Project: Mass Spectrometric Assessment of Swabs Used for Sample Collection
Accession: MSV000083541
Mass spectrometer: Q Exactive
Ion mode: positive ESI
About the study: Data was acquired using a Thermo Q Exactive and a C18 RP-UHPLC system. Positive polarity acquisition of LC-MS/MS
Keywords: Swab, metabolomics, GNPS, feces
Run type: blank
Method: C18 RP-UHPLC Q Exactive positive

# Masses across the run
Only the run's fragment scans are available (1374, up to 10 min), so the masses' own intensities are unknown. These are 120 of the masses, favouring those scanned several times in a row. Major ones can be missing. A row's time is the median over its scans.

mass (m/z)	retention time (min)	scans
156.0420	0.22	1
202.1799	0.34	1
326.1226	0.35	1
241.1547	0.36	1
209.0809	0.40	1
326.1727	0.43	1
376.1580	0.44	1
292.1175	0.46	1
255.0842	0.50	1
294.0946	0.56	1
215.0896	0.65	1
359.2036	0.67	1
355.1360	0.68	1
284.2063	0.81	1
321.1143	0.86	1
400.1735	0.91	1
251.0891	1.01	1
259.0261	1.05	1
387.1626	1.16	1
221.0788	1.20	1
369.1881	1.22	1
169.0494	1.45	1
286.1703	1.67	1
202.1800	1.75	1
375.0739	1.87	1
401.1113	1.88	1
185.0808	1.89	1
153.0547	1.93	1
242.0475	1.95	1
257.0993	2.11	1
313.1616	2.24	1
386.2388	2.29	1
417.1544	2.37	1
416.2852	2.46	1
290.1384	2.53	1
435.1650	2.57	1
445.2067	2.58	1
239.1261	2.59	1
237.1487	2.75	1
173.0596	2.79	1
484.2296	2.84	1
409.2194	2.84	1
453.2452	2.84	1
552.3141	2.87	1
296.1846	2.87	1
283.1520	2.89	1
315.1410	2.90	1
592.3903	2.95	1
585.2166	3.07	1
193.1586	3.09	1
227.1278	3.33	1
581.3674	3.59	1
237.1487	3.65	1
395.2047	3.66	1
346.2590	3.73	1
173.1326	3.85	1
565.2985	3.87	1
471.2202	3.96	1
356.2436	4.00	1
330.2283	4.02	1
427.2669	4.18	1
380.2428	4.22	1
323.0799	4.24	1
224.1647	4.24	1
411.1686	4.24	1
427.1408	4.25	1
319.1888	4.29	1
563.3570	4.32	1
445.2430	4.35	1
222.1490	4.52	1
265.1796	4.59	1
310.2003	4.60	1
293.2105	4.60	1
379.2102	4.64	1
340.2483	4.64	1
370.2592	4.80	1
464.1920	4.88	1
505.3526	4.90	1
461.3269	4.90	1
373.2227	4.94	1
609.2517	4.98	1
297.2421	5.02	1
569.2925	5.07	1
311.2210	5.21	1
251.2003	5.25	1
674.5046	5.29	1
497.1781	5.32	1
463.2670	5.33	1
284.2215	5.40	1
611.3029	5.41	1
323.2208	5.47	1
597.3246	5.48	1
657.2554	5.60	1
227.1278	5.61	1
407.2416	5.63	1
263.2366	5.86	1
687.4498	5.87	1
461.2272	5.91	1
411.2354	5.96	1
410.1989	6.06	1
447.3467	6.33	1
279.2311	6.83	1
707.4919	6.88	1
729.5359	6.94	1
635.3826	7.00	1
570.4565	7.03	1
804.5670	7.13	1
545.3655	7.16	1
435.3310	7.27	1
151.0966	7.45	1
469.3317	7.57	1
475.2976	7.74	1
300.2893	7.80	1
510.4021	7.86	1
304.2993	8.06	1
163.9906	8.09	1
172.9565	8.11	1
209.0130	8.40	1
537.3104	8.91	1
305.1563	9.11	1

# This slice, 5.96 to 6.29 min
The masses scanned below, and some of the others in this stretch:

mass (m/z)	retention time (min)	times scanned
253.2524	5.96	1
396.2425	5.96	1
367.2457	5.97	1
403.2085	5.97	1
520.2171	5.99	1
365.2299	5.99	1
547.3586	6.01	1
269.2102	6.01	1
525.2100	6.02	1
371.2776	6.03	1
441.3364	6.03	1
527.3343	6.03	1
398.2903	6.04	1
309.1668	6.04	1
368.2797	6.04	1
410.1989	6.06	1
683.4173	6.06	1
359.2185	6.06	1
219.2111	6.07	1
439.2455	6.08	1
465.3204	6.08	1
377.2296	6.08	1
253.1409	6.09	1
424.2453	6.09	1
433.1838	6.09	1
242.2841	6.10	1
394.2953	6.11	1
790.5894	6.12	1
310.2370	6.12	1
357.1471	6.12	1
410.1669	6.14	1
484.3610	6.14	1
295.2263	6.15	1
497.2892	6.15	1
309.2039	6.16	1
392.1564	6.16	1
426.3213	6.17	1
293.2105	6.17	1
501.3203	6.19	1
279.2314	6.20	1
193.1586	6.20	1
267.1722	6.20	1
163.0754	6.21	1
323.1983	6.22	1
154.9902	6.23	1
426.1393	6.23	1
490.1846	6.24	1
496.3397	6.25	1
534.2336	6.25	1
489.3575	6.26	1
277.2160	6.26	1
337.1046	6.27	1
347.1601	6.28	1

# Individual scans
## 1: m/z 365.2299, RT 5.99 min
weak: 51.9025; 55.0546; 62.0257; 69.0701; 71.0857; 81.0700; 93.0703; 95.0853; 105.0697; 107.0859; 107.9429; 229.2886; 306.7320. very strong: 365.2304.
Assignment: Tentative composition C19H34NaO5+. This ion alone may not settle the call.
Annotated peaks: 365.2304 C19H34NaO5+ precursor; 107.0859 C8H11+; 105.0697 C8H9+; 95.0853 C7H11+; 93.0703 C7H9+; 81.0700 C6H9+; 71.0857 C5H11+; 69.0701 C5H9+; 55.0546 C4H7+

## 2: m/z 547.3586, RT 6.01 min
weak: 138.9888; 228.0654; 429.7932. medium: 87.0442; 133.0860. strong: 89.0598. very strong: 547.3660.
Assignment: Fragments with one fitting formula: 133.0860 C6H13O3+, 89.0598 C4H9O2+, 87.0442 C4H7O2+. Tentative formulas, best first: C27H51N2O9+ 0.34. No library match.

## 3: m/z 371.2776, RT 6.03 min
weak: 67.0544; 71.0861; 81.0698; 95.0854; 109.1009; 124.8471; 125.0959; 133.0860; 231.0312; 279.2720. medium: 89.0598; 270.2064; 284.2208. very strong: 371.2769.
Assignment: Fragments with one fitting formula: 133.0860 C6H13O3+, 125.0959 C8H13O+, 109.1009 C8H13+, 95.0854 C7H11+, 89.0598 C4H9O2+, 81.0698 C6H9+, 71.0861 C5H11+, 67.0544 C5H7+. No formula scored well. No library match.

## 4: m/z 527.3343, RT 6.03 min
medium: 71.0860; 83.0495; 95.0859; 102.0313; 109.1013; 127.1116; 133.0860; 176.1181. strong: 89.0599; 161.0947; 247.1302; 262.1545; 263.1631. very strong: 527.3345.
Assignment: Tentative composition C30H48NaO6+. This ion alone may not settle the call.
Annotated peaks: 527.3345 C30H48NaO6+ precursor; 247.1302 C13H20NaO3+; 161.0947 C9H14NaO+; 127.1116 C8H15O+; 109.1013 C8H13+; 95.0859 C7H11+; 83.0495 C5H7O+; 71.0860 C5H11+

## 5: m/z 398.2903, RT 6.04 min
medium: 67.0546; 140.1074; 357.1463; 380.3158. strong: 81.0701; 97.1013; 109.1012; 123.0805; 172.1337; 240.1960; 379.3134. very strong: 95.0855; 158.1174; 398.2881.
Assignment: Tentative composition C22H40NO5+.
Annotated peaks: 398.2881 C22H40NO5+ precursor; 240.1960 C14H26NO2+; 172.1337 C9H18NO2+; 158.1174 C8H16NO2+; 123.0805 C8H11O+; 109.1012 C8H13+; 97.1013 C7H13+; 95.0855 C7H11+; 81.0701 C6H9+; 67.0546 C5H7+

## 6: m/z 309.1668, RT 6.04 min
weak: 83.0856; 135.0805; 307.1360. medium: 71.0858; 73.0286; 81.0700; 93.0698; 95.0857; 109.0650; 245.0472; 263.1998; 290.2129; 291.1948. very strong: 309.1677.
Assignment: Tentative composition C15H26NaO5+. The call may need more than this one scan.
Annotated peaks: 309.1677 C15H26NaO5+ precursor; 135.0805 C9H11O+; 109.0650 C7H9O+; 95.0857 C7H11+; 93.0698 C7H9+; 83.0856 C6H11+; 81.0700 C6H9+; 73.0286 C3H5O2+; 71.0858 C5H11+

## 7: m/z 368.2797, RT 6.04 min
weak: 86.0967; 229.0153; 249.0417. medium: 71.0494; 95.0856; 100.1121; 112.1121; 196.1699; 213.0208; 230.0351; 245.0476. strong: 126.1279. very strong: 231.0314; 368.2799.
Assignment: Tentative composition C21H38NO4+. This ion alone may not settle the call.

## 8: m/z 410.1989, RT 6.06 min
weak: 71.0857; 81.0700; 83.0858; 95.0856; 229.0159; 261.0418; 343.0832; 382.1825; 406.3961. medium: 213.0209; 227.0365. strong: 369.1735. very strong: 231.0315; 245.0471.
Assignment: Tentative composition C24H29ClN3O+.
Annotated peaks: 369.1735 C22H26ClN2O+; 245.0471 C13H10ClN2O+; 231.0315 C12H8ClN2O+; 227.0365 C13H8ClN2+; 213.0209 C12H6ClN2+; 95.0856 C7H11+; 83.0858 C6H11+

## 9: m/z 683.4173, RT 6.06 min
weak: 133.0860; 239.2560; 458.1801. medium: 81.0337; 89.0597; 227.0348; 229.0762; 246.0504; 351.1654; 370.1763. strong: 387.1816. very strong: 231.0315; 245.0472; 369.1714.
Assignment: Fragments with one fitting formula: 89.0597 C4H9O2+, 81.0337 C5H5O+. No formula scored well. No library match.

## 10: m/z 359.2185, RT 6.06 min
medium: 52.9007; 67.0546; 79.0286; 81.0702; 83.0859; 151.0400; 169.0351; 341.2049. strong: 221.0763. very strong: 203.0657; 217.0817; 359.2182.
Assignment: Fragments with one fitting formula: 83.0859 C6H11+, 81.0702 C6H9+, 79.0286 C4H3N2+, 67.0546 C5H7+. No formula scored well. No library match.

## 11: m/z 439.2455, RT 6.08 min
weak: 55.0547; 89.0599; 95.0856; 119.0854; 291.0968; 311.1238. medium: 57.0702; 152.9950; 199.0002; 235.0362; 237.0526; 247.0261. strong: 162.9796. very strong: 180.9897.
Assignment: Ion C20H40O8P+, likely [M+H]+ of C20H39O8P; structure open.
Candidates for C20H39O8P [M+H]+, with the chance of each: CCCCOC(=O)C(CC(=O)OCCCCO)P(=O)(OCCCC)OCCCC (in silico): 12%; CCCCOC(=O)C(CC(=O)OCC(O)CC)P(=O)(OCCCC)OCCCC (in silico): 3%; something else: 85%
Annotated peaks: 237.0526 C8H14O6P+; 235.0362 C8H12O6P+; 199.0002 C4H8O7P+; 180.9897 C4H6O6P+; 162.9796 C4H4O5P+; 152.9950 C3H6O5P+; 57.0702 C4H9+

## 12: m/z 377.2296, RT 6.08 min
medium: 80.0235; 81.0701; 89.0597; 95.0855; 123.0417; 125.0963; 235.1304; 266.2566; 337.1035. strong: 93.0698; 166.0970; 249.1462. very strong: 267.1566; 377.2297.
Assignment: Ion C20H34NaO5+, likely [M+Na]+ of C20H34O5; structure open.
Annotated peaks: 377.2297 C20H34NaO5+ precursor; 267.1566 C13H24NaO4+; 249.1462 C13H22NaO3+; 235.1304 C12H20NaO3+; 125.0963 C8H13O+; 123.0417 C5H8NaO2+; 95.0855 C7H11+; 93.0698 C7H9+; 81.0701 C6H9+

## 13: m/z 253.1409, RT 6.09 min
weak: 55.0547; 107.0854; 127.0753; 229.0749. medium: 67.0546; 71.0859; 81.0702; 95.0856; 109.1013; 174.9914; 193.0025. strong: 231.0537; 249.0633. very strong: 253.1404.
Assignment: Tentative composition C12H22NaO4+. A better scan would help confirm this.

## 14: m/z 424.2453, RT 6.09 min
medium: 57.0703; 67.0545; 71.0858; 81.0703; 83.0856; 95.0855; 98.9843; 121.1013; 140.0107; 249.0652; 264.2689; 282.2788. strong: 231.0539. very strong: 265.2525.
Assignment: Fragments with one fitting formula: 121.1013 C9H13+, 95.0855 C7H11+, 83.0856 C6H11+, 81.0703 C6H9+, 71.0858 C5H11+, 67.0545 C5H7+, 57.0703 C4H9+. No formula scored well. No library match.

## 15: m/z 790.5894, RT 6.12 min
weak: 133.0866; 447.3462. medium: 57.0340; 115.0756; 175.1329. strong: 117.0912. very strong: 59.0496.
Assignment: Likely CC(O)COC(C)COC(C)COC(C)COC(C)COC(C)COC(C)COC(C)COC(C)COC(C)COC(C)COC(C)COC(C)CO (C39H80O14, [M+NH4]+). Class: Organooxygen compounds.
Candidates for C39H80O14 [M+NH4]+, with the chance of each: CC(O)COC(C)COC(C)COC(C)COC(C)COC(C)COC(C)COC(C)COC(C)COC(C)COC(C)COC(C)COC(C)CO: 77%; something else: 23%
Annotated peaks: 175.1329 C9H19O3+; 117.0912 C6H13O2+; 115.0756 C6H11O2+; 59.0496 C3H7O+; 57.0340 C3H5O+

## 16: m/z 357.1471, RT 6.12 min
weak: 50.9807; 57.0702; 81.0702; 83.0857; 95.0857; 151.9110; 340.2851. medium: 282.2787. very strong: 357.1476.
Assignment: Fragments with one fitting formula: 95.0857 C7H11+, 83.0857 C6H11+, 81.0702 C6H9+, 57.0702 C4H9+. No formula scored well. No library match.

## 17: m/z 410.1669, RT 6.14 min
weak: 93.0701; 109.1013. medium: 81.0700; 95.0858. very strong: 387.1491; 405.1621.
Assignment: Fragments with one fitting formula: 95.0858 C7H11+, 81.0700 C6H9+. No formula scored well. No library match.

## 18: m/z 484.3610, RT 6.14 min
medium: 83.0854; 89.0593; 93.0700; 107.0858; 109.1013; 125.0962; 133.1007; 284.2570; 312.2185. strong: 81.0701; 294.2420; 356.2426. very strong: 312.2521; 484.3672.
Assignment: Fragments with one fitting formula: 133.1007 C10H13+, 125.0962 C8H13O+, 109.1013 C8H13+, 107.0858 C8H11+, 93.0700 C7H9+, 89.0593 C4H9O2+, 83.0854 C6H11+, 81.0701 C6H9+. No formula scored well. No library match.

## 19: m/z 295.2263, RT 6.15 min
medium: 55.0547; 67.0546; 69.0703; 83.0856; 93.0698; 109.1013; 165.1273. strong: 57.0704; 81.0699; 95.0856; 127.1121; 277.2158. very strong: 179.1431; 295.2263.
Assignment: Ion C18H31O3+, likely [M+H]+ of C18H30O3; structure open.
Annotated peaks: 295.2263 C18H31O3+ precursor; 277.2158 C18H29O2+; 179.1431 C12H19O+; 165.1273 C11H17O+; 127.1121 C8H15O+; 109.1013 C8H13+; 95.0856 C7H11+; 93.0698 C7H9+; 83.0856 C6H11+; 81.0699 C6H9+; 69.0703 C5H9+; 67.0546 C5H7+; 57.0704 C4H9+; 55.0547 C4H7+

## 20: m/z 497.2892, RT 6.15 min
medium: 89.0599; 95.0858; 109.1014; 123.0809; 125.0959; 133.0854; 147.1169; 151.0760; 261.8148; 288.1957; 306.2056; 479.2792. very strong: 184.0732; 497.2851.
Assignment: Precursor loses H2O to 479.2792. Fragments with one fitting formula: 151.0760 C9H11O2+, 147.1169 C11H15+, 123.0809 C8H11O+, 109.1014 C8H13+, 95.0858 C7H11+, 89.0599 C4H9O2+. No formula scored well. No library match.

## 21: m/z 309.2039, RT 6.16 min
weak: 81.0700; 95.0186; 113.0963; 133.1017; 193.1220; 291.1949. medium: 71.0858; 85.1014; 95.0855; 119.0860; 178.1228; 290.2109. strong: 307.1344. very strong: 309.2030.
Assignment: Precursor loses H2O to 291.1949. Fragments with one fitting formula: 113.0963 C7H13O+, 95.0855 C7H11+, 85.1014 C6H13+, 81.0700 C6H9+, 71.0858 C5H11+. No formula scored well. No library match.

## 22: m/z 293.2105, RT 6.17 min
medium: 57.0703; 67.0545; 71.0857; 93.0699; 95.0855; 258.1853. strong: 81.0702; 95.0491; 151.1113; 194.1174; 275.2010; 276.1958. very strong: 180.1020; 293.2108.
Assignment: Ion formula C18H29O3+; adduct and structure open.
Annotated peaks: 293.2108 C18H29O3+ precursor; 275.2010 C18H27O2+; 151.1113 C10H15O+; 95.0855 C7H11+; 95.0491 C6H7O+; 93.0699 C7H9+; 81.0702 C6H9+; 71.0857 C5H11+; 67.0545 C5H7+; 57.0703 C4H9+

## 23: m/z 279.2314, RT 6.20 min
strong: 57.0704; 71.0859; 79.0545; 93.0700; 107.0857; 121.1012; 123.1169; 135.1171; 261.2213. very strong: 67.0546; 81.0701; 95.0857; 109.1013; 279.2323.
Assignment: Ion formula C18H31O2+; adduct and structure open. Class: Fatty Acyls.
Annotated peaks: 279.2323 C18H31O2+ precursor; 261.2213 C18H29O+; 135.1171 C10H15+; 123.1169 C9H15+; 121.1012 C9H13+; 109.1013 C8H13+; 107.0857 C8H11+; 95.0857 C7H11+; 93.0700 C7H9+; 81.0701 C6H9+; 79.0545 C6H7+; 71.0859 C5H11+; 67.0546 C5H7+; 57.0704 C4H9+

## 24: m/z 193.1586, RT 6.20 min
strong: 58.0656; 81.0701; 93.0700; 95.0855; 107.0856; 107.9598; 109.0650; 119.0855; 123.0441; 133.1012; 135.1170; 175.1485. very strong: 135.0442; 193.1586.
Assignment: Ion C13H21O+, likely [M+H]+ of C13H20O; structure open.
Annotated peaks: 193.1586 C13H21O+ precursor; 175.1485 C13H19+; 135.1170 C10H15+; 133.1012 C10H13+; 119.0855 C9H11+; 109.0650 C7H9O+; 107.0856 C8H11+; 95.0855 C7H11+; 93.0700 C7H9+; 81.0701 C6H9+

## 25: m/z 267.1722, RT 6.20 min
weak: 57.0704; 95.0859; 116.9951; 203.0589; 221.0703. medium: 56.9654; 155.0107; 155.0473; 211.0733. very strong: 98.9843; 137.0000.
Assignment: [M+H]+ of C12H27O4P; best candidate, uncertain: Tributyl phosphate, CCCCOP(=O)(OCCCC)OCCCC. Class: Organic phosphoric acids and derivatives.
Candidates for C12H27O4P [M+H]+, with the chance of each: Tributyl phosphate, CCCCOP(=O)(OCCCC)OCCCC: 55%; Triisobutyl phosphate, CC(C)COP(=O)(OCC(C)C)OCC(C)C: 5%; something else: 40%
Annotated peaks: 155.0473 C4H12O4P+; 98.9843 H4O4P+

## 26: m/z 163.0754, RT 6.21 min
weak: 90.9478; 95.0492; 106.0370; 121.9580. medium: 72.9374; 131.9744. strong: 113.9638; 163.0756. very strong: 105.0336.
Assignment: Ion formula C10H11O2+; adduct and structure open.
Annotated peaks: 163.0756 C10H11O2+ precursor; 105.0336 C7H5O+

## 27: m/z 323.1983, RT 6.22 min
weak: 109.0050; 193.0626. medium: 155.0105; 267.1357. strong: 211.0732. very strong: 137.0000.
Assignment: Likely butyl 3-dibutoxyphosphorylpropanoate, CCCCOC(=O)CCP(=O)(OCCCC)OCCCC (C15H31O5P, [M+H]+). Class: Organic phosphonic acids and derivatives.
Candidates for C15H31O5P [M+H]+, with the chance of each: butyl 3-dibutoxyphosphorylpropanoate, CCCCOC(=O)CCP(=O)(OCCCC)OCCCC: 73%; something else: 27%
Annotated peaks: 267.1357 C11H24O5P+; 211.0732 C7H16O5P+; 155.0105 C3H8O5P+; 137.0000 C3H6O4P+

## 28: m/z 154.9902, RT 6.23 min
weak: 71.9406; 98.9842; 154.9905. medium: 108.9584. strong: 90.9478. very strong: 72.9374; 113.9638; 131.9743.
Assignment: Reads as inorganic or metal-containing ion.

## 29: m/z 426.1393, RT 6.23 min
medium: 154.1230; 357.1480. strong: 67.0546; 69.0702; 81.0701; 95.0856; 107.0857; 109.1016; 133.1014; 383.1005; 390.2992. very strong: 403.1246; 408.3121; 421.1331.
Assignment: Fragments with one fitting formula: 154.1230 C9H16NO+, 133.1014 C10H13+, 109.1016 C8H13+, 107.0857 C8H11+, 95.0856 C7H11+, 81.0701 C6H9+, 69.0702 C5H9+, 67.0546 C5H7+. No formula scored well. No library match.

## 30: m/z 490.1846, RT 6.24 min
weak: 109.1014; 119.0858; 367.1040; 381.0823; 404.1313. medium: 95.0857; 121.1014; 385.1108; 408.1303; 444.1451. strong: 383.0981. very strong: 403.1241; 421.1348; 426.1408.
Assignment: Reads as metal adduct ion.

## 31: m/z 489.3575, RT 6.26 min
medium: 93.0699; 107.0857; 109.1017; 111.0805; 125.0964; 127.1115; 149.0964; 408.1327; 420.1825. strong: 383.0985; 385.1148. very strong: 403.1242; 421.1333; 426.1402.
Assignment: Tentative composition C30H49O5+. Much of the strong signal is not assigned to this ion.

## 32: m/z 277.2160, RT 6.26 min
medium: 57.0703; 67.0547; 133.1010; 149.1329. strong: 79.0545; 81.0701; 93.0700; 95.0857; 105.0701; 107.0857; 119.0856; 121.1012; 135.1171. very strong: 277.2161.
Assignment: Ion formula C18H29O2+; adduct and structure open.
Annotated peaks: 277.2161 C18H29O2+ precursor; 149.1329 C11H17+; 135.1171 C10H15+; 133.1010 C10H13+; 121.1012 C9H13+; 119.0856 C9H11+; 107.0857 C8H11+; 105.0701 C8H9+; 95.0857 C7H11+; 93.0700 C7H9+; 81.0701 C6H9+; 79.0545 C6H7+; 67.0547 C5H7+; 57.0703 C4H9+

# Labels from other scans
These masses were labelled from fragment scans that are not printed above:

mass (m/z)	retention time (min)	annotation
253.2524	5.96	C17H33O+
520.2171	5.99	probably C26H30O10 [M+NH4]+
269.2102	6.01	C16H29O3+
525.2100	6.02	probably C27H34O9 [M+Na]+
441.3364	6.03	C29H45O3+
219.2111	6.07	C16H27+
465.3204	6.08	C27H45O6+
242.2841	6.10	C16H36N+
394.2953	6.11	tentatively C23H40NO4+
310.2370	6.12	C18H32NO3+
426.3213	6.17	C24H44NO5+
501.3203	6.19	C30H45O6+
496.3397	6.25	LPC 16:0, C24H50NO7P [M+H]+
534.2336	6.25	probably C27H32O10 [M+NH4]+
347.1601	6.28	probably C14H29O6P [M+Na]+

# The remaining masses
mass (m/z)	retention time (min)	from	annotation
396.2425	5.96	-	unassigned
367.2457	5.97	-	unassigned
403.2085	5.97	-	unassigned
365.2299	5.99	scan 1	tentatively C19H34NaO5+
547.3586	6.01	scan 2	unassigned
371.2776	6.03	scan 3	unassigned
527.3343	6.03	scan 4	tentatively C30H48NaO6+
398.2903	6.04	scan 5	tentatively C22H40NO5+
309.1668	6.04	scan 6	tentatively C15H26NaO5+
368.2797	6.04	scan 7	tentatively C21H38NO4+
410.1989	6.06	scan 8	tentatively C24H29ClN3O+
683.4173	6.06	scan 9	unassigned
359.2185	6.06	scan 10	unassigned
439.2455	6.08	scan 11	probably C20H39O8P [M+H]+
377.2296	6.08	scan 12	probably C20H34O5 [M+Na]+
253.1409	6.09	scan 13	tentatively C12H22NaO4+
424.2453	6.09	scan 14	unassigned
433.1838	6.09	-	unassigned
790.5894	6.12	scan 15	likely CC(O)COC(C)COC(C)COC(C)COC(C)COC(C)COC(C)COC(C)COC(C)COC(C)COC(C)COC(C)COC(C)CO, C39H80O14 [M+NH4]+, usually a lab contaminant
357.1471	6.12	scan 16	unassigned
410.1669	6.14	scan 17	unassigned
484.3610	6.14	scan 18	unassigned
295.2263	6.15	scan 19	probably C18H30O3 [M+H]+
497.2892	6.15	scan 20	unassigned
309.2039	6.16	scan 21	unassigned
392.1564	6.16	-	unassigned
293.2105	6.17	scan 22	C18H29O3+
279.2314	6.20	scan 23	C18H31O2+
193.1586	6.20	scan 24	probably C13H20O [M+H]+
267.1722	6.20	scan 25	tentatively Tributyl phosphate, C12H27O4P [M+H]+, usually a lab contaminant
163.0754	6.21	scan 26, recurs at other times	C10H11O2+ (perhaps background, or a peak's tail)
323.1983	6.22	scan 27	likely butyl 3-dibutoxyphosphorylpropanoate, C15H31O5P [M+H]+, usually a lab contaminant
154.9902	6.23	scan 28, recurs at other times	probably an inorganic or metal-containing ion (perhaps background, or a peak's tail)
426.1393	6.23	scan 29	unassigned
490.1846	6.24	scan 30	probably a metal adduct ion
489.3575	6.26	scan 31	tentatively C30H49O5+ (the spectrum may be mixed)
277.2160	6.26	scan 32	C18H29O2+
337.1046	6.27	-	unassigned